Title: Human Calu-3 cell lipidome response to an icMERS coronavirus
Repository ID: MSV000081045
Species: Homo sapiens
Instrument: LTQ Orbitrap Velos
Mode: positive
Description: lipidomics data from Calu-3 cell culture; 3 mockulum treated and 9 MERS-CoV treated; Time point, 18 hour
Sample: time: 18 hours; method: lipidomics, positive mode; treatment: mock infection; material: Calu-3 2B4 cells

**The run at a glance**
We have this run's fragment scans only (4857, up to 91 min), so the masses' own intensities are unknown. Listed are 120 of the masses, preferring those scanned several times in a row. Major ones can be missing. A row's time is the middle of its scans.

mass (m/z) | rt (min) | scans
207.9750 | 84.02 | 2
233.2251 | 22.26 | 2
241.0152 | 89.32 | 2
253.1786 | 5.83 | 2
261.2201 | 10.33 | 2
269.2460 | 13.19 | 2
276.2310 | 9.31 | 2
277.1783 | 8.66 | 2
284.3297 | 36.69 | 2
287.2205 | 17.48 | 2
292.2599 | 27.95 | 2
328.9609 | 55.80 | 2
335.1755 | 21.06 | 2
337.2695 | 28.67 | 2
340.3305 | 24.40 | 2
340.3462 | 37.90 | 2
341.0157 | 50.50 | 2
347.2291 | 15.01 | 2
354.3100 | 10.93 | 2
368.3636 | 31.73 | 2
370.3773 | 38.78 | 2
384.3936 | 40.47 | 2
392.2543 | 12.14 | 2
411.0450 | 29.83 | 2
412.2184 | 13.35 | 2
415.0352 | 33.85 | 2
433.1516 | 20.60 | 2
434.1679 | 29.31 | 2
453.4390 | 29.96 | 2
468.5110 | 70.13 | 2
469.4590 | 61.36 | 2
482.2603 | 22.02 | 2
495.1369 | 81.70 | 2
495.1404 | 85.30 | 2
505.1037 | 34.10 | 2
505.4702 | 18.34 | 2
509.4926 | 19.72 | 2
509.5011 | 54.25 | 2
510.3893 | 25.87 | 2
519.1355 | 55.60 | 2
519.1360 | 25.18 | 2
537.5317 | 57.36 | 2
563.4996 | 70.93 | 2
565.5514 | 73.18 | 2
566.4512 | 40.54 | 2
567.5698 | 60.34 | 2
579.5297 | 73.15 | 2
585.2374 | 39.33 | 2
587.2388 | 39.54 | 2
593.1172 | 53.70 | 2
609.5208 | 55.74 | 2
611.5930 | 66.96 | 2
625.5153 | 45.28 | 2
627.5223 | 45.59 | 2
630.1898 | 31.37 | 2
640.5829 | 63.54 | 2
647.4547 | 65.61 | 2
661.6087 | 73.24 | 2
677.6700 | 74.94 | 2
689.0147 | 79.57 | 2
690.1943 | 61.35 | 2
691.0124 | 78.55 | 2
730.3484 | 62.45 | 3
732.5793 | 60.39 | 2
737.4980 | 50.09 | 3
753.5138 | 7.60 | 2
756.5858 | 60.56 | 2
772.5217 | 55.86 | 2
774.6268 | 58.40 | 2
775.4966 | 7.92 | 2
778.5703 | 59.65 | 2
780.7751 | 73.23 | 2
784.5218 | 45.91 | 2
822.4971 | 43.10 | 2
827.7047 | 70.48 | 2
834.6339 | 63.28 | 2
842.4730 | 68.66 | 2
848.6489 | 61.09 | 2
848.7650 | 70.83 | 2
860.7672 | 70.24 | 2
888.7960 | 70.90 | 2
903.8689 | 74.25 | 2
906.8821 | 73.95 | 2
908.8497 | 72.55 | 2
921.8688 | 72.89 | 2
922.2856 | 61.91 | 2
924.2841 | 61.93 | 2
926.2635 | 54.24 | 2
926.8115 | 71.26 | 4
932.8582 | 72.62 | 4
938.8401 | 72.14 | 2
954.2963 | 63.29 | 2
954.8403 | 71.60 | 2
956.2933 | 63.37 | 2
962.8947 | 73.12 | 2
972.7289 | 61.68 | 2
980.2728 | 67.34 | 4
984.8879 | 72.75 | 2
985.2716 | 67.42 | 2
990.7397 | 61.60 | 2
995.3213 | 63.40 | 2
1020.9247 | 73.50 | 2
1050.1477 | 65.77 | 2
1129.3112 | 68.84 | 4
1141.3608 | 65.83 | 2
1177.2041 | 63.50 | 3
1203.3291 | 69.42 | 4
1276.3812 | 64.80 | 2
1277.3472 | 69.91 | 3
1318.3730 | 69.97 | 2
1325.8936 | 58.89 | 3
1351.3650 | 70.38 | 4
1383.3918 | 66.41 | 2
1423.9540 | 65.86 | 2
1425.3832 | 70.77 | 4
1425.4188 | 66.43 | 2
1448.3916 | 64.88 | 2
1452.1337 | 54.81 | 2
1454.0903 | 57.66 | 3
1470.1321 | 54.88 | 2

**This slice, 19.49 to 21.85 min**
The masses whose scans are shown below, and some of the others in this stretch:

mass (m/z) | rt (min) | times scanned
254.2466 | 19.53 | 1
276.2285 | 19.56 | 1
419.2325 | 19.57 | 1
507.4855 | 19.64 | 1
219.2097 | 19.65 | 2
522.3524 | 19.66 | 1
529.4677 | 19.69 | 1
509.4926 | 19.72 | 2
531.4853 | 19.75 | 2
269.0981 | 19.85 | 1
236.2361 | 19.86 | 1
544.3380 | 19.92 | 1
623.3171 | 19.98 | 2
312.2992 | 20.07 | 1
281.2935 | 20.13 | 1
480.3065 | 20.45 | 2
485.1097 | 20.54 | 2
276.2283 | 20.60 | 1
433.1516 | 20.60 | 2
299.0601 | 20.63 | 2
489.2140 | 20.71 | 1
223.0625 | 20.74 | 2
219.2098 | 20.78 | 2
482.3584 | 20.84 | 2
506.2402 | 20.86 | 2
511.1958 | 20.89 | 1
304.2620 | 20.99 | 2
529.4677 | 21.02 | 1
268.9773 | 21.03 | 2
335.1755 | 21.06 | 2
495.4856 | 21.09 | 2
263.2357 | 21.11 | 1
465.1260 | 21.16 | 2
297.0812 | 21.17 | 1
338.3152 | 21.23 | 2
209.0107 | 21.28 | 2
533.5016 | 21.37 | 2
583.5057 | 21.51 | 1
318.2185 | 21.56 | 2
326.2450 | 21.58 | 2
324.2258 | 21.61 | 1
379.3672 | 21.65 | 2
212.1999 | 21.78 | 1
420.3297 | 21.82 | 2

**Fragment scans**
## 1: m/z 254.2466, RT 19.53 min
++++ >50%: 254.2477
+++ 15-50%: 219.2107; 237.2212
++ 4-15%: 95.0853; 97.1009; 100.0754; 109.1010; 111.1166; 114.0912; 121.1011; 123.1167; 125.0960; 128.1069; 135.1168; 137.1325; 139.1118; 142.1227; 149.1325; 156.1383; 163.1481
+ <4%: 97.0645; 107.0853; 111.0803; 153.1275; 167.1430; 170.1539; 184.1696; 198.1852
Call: Ion C16H32NO+, likely [M+H]+ of C16H31NO; structure open.
Fragment ions:
- m/z 254.2477 precursor
- m/z 237.2212 C16H29O+ (NH3 lost)
- m/z 219.2107 C16H27+ (H2O + NH3 lost)
- m/z 198.1852 C12H24NO+ (C4H8 lost)
- m/z 184.1696 C11H22NO+ (C5H10 lost)
- m/z 170.1539 C10H20NO+ (C6H12 lost)
- m/z 167.1430 C11H19O+ (C5H13N lost)
- m/z 156.1383 C9H18NO+ (C7H14 lost)
- m/z 153.1275 C10H17O+
- m/z 142.1227 C8H16NO+
- m/z 139.1118 C9H15O+
- m/z 137.1325 C10H17+
- m/z 135.1168 C10H15+
- m/z 128.1069 C7H14NO+
- m/z 125.0960 C8H13O+
- m/z 123.1167 C9H15+
- m/z 121.1011 C9H13+
- m/z 114.0912 C6H12NO+
- m/z 111.1166 C8H15+
- m/z 111.0803 C7H11O+
- m/z 109.1010 C8H13+
- m/z 107.0853 C8H11+
- m/z 100.0754 C5H10NO+
- m/z 97.1009 C7H13+
- m/z 97.0645 C6H9O+
- m/z 95.0853 C7H11+

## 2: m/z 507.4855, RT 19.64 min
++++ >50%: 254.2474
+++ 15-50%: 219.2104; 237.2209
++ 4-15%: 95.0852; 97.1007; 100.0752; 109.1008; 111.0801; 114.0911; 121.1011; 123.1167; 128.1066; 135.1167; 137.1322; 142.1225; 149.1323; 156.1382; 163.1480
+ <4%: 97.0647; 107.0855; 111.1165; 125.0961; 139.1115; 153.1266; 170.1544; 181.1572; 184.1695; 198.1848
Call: Ion formula C32H63N2O2+; adduct and structure open.
Fragment ions:
- m/z 254.2474 C16H32NO+
- m/z 237.2209 C16H29O+
- m/z 219.2104 C16H27+
- m/z 163.1480 C12H19+
- m/z 156.1382 C9H18NO+
- m/z 149.1323 C11H17+
- m/z 142.1225 C8H16NO+
- m/z 137.1322 C10H17+
- m/z 135.1167 C10H15+
- m/z 128.1066 C7H14NO+
- m/z 123.1167 C9H15+
- m/z 121.1011 C9H13+
- m/z 114.0911 C6H12NO+
- m/z 111.0801 C7H11O+
- m/z 109.1008 C8H13+
- m/z 100.0752 C5H10NO+
- m/z 97.1007 C7H13+
- m/z 95.0852 C7H11+

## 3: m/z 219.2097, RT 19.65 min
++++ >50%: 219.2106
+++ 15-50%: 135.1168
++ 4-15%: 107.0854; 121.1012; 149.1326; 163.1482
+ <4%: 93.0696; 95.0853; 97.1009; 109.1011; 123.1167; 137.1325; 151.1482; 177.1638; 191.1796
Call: Ion formula C16H27+; adduct and structure open.
Fragment ions:
- m/z 219.2106 precursor
- m/z 191.1796 C14H23+ (C2H4 lost)
- m/z 177.1638 C13H21+ (C3H6 lost)
- m/z 163.1482 C12H19+ (C4H8 lost)
- m/z 151.1482 C11H19+ (C5H8 lost)
- m/z 149.1326 C11H17+ (C5H10 lost)
- m/z 137.1325 C10H17+ (C6H10 lost)
- m/z 135.1168 C10H15+ (C6H12 lost)
- m/z 123.1167 C9H15+ (C7H12 lost)
- m/z 121.1012 C9H13+ (C7H14 lost)
- m/z 109.1011 C8H13+
- m/z 107.0854 C8H11+
- m/z 97.1009 C7H13+
- m/z 95.0853 C7H11+
- m/z 93.0696 C7H9+

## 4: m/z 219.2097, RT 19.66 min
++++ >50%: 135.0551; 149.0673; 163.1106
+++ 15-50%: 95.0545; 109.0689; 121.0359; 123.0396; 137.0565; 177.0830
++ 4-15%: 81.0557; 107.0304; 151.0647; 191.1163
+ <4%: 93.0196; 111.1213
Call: Ion formula C16H27+; adduct and structure open. A better scan would help confirm this. Much of the strong signal is not assigned to this ion.

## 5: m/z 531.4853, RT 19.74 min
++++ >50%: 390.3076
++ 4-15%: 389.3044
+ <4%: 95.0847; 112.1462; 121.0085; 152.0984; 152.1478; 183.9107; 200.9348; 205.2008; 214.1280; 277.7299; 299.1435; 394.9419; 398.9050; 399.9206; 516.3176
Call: Best ion formula, uncertain: C34H63N2O2+. A better scan would help confirm this. Much of the strong signal is not assigned to this ion.

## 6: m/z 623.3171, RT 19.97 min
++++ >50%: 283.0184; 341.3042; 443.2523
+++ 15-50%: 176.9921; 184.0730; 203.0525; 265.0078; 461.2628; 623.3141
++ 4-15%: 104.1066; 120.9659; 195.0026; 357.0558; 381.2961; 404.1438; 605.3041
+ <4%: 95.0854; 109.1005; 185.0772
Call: Probably LPI 18:0, C27H53O12P, as [M+Na]+.
Fragment ions:
- m/z 623.3141 precursor
- m/z 605.3041 C27H51NaO11P+ (H2O lost)
- m/z 461.2628 C21H43NaO7P+
- m/z 443.2523 C21H41NaO6P+
- m/z 381.2961 C21H42NaO4+
- m/z 357.0558 C9H19NaO11P+
- m/z 341.3042 C21H41O3+
- m/z 283.0184 C6H13NaO9P+
- m/z 265.0078 C6H11NaO8P+
- m/z 203.0525 C6H12NaO6+
- m/z 195.0026 C3H9NaO6P+
- m/z 176.9921 C3H7NaO5P+

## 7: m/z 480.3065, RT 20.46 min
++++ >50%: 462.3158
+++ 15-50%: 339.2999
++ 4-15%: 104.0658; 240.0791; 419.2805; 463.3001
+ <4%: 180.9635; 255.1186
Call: Ion formula C23H47NO7P+; adduct and structure open. A better scan would help confirm this. Much of the strong signal is not assigned to this ion.

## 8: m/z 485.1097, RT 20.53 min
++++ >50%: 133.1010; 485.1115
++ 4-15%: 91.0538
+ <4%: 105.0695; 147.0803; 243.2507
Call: Small ions: 133.1010 C10H13+, 91.0538 C7H7+. Ranked ion formulas (unconfirmed): C17H25O16+ 0.46.

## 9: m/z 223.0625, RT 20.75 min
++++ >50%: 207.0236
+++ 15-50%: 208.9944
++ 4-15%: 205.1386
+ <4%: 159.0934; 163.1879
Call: Reads as siloxane background ion. A better scan would help confirm this.

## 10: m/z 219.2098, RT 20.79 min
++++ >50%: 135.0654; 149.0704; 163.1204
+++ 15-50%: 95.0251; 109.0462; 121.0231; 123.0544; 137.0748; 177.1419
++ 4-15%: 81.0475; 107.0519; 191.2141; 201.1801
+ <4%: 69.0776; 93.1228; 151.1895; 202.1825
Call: Ion formula C16H27+; adduct and structure open. A better scan would help confirm this. Much of the strong signal is not assigned to this ion.

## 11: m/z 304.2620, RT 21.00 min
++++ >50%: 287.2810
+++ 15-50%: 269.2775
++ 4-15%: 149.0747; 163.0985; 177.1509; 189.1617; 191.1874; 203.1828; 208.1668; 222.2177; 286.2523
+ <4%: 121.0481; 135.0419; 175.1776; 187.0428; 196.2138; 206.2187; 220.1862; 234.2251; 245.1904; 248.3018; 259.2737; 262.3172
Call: Best ion formula, uncertain: C20H34NO+. Much of the strong signal is not assigned to this ion.

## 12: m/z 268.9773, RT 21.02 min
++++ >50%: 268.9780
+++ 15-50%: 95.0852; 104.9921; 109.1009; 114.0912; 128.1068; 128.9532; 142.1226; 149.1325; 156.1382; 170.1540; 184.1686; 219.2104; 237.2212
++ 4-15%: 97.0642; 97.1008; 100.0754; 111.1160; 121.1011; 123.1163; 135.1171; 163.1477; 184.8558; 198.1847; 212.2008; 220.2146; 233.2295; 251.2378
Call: Unknown.

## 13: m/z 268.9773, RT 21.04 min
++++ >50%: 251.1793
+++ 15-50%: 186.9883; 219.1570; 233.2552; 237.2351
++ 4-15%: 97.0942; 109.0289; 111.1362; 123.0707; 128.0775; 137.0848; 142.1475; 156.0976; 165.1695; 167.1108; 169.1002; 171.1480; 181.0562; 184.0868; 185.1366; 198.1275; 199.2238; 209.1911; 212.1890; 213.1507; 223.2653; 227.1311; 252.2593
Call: No annotation.

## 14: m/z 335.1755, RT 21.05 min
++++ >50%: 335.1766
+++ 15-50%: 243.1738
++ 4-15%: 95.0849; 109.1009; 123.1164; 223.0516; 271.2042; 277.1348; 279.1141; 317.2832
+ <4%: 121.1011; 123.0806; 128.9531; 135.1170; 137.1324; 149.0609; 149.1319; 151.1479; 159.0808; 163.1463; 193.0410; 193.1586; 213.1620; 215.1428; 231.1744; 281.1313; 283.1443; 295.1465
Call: Precursor loses C4H8 to 279.1141. Small ions: 151.1479 C11H19+, 149.1319 C11H17+, 137.1324 C10H17+, 135.1170 C10H15+, 123.1164 C9H15+, 123.0806 C8H11O+, 121.1011 C9H13+, 109.1009 C8H13+, 95.0849 C7H11+. Ranked ion formulas (unconfirmed): C20H28ClO2+ 0.29.

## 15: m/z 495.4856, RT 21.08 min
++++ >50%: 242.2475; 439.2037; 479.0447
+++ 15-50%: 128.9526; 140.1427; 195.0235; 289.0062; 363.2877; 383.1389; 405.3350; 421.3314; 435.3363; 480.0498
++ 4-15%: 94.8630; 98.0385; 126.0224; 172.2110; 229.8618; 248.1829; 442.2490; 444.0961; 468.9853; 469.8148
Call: Best ion formula, uncertain: C31H63N2O2+.

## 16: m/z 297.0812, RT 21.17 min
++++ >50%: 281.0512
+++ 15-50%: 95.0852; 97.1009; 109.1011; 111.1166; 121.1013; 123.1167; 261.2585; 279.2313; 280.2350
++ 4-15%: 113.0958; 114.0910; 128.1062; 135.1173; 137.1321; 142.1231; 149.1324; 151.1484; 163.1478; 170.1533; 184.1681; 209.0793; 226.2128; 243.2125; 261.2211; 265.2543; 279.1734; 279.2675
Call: Small ions: 135.1173 C10H15+, 121.1013 C9H13+, 95.0852 C7H11+.

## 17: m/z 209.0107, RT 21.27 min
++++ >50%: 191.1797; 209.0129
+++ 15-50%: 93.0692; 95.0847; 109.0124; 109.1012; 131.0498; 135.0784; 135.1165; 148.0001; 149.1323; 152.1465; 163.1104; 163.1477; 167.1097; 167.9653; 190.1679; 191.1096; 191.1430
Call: Unknown.

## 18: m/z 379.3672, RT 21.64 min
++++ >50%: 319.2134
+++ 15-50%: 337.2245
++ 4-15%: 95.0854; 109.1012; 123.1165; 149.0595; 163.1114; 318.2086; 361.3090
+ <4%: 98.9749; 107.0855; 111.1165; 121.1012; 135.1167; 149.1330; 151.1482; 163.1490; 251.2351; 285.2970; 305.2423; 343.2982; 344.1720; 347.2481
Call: Best ion formula, uncertain: C24H47N2O+. A better scan would help confirm this. Much of the strong signal is not assigned to this ion.

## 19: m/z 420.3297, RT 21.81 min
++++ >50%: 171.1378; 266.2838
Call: Best ion formula, uncertain: C22H46NO6+.
Fragment ions:
- m/z 266.2838 C18H36N+
- m/z 171.1378 C10H19O2+

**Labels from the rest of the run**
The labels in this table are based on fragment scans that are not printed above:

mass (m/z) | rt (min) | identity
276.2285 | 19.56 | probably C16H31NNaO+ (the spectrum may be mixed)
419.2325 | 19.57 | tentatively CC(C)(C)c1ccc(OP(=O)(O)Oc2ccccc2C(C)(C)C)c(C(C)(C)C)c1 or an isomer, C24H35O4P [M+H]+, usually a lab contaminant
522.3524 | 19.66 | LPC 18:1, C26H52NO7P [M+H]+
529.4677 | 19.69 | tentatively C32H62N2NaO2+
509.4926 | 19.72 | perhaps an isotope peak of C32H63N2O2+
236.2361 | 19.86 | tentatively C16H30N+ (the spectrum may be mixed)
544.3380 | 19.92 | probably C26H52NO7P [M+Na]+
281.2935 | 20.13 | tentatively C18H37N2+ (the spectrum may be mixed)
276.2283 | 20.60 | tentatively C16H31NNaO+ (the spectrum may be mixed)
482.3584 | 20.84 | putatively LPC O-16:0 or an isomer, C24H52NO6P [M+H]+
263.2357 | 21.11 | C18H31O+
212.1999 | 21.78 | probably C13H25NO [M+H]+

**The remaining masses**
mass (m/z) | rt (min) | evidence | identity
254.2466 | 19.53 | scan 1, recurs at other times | probably C16H31NO [M+H]+ (perhaps background, or a peak's tail)
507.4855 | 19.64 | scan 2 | C32H63N2O2+
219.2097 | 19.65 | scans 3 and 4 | C16H27+
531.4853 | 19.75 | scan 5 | tentatively C34H63N2O2+ (the spectrum may be mixed)
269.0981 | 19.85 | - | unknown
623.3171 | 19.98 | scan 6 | likely LPI 18:0, C27H53O12P [M+Na]+
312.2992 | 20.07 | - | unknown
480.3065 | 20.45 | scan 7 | probably C23H47NO7P+ (the spectrum may be mixed)
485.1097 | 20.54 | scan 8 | unknown
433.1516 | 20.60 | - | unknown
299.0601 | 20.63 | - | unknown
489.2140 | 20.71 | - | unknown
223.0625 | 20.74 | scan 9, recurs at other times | probably a siloxane background ion (perhaps background, or a peak's tail)
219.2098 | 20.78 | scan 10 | probably C16H27+ (the spectrum may be mixed)
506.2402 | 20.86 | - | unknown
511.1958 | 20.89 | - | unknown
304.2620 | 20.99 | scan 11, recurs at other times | tentatively C20H34NO+ (the spectrum may be mixed) (perhaps background, or a peak's tail)
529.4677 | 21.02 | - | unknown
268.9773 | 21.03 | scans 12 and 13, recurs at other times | unknown (perhaps background, or a peak's tail)
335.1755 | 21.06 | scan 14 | unknown
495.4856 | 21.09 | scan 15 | tentatively C31H63N2O2+
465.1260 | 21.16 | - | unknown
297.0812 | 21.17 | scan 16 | unknown
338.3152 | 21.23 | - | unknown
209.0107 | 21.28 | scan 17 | unknown
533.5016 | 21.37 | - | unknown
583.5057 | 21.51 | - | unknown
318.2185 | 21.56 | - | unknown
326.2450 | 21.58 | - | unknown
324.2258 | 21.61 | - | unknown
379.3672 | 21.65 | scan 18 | tentatively C24H47N2O+ (the spectrum may be mixed)
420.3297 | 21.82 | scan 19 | tentatively C22H46NO6+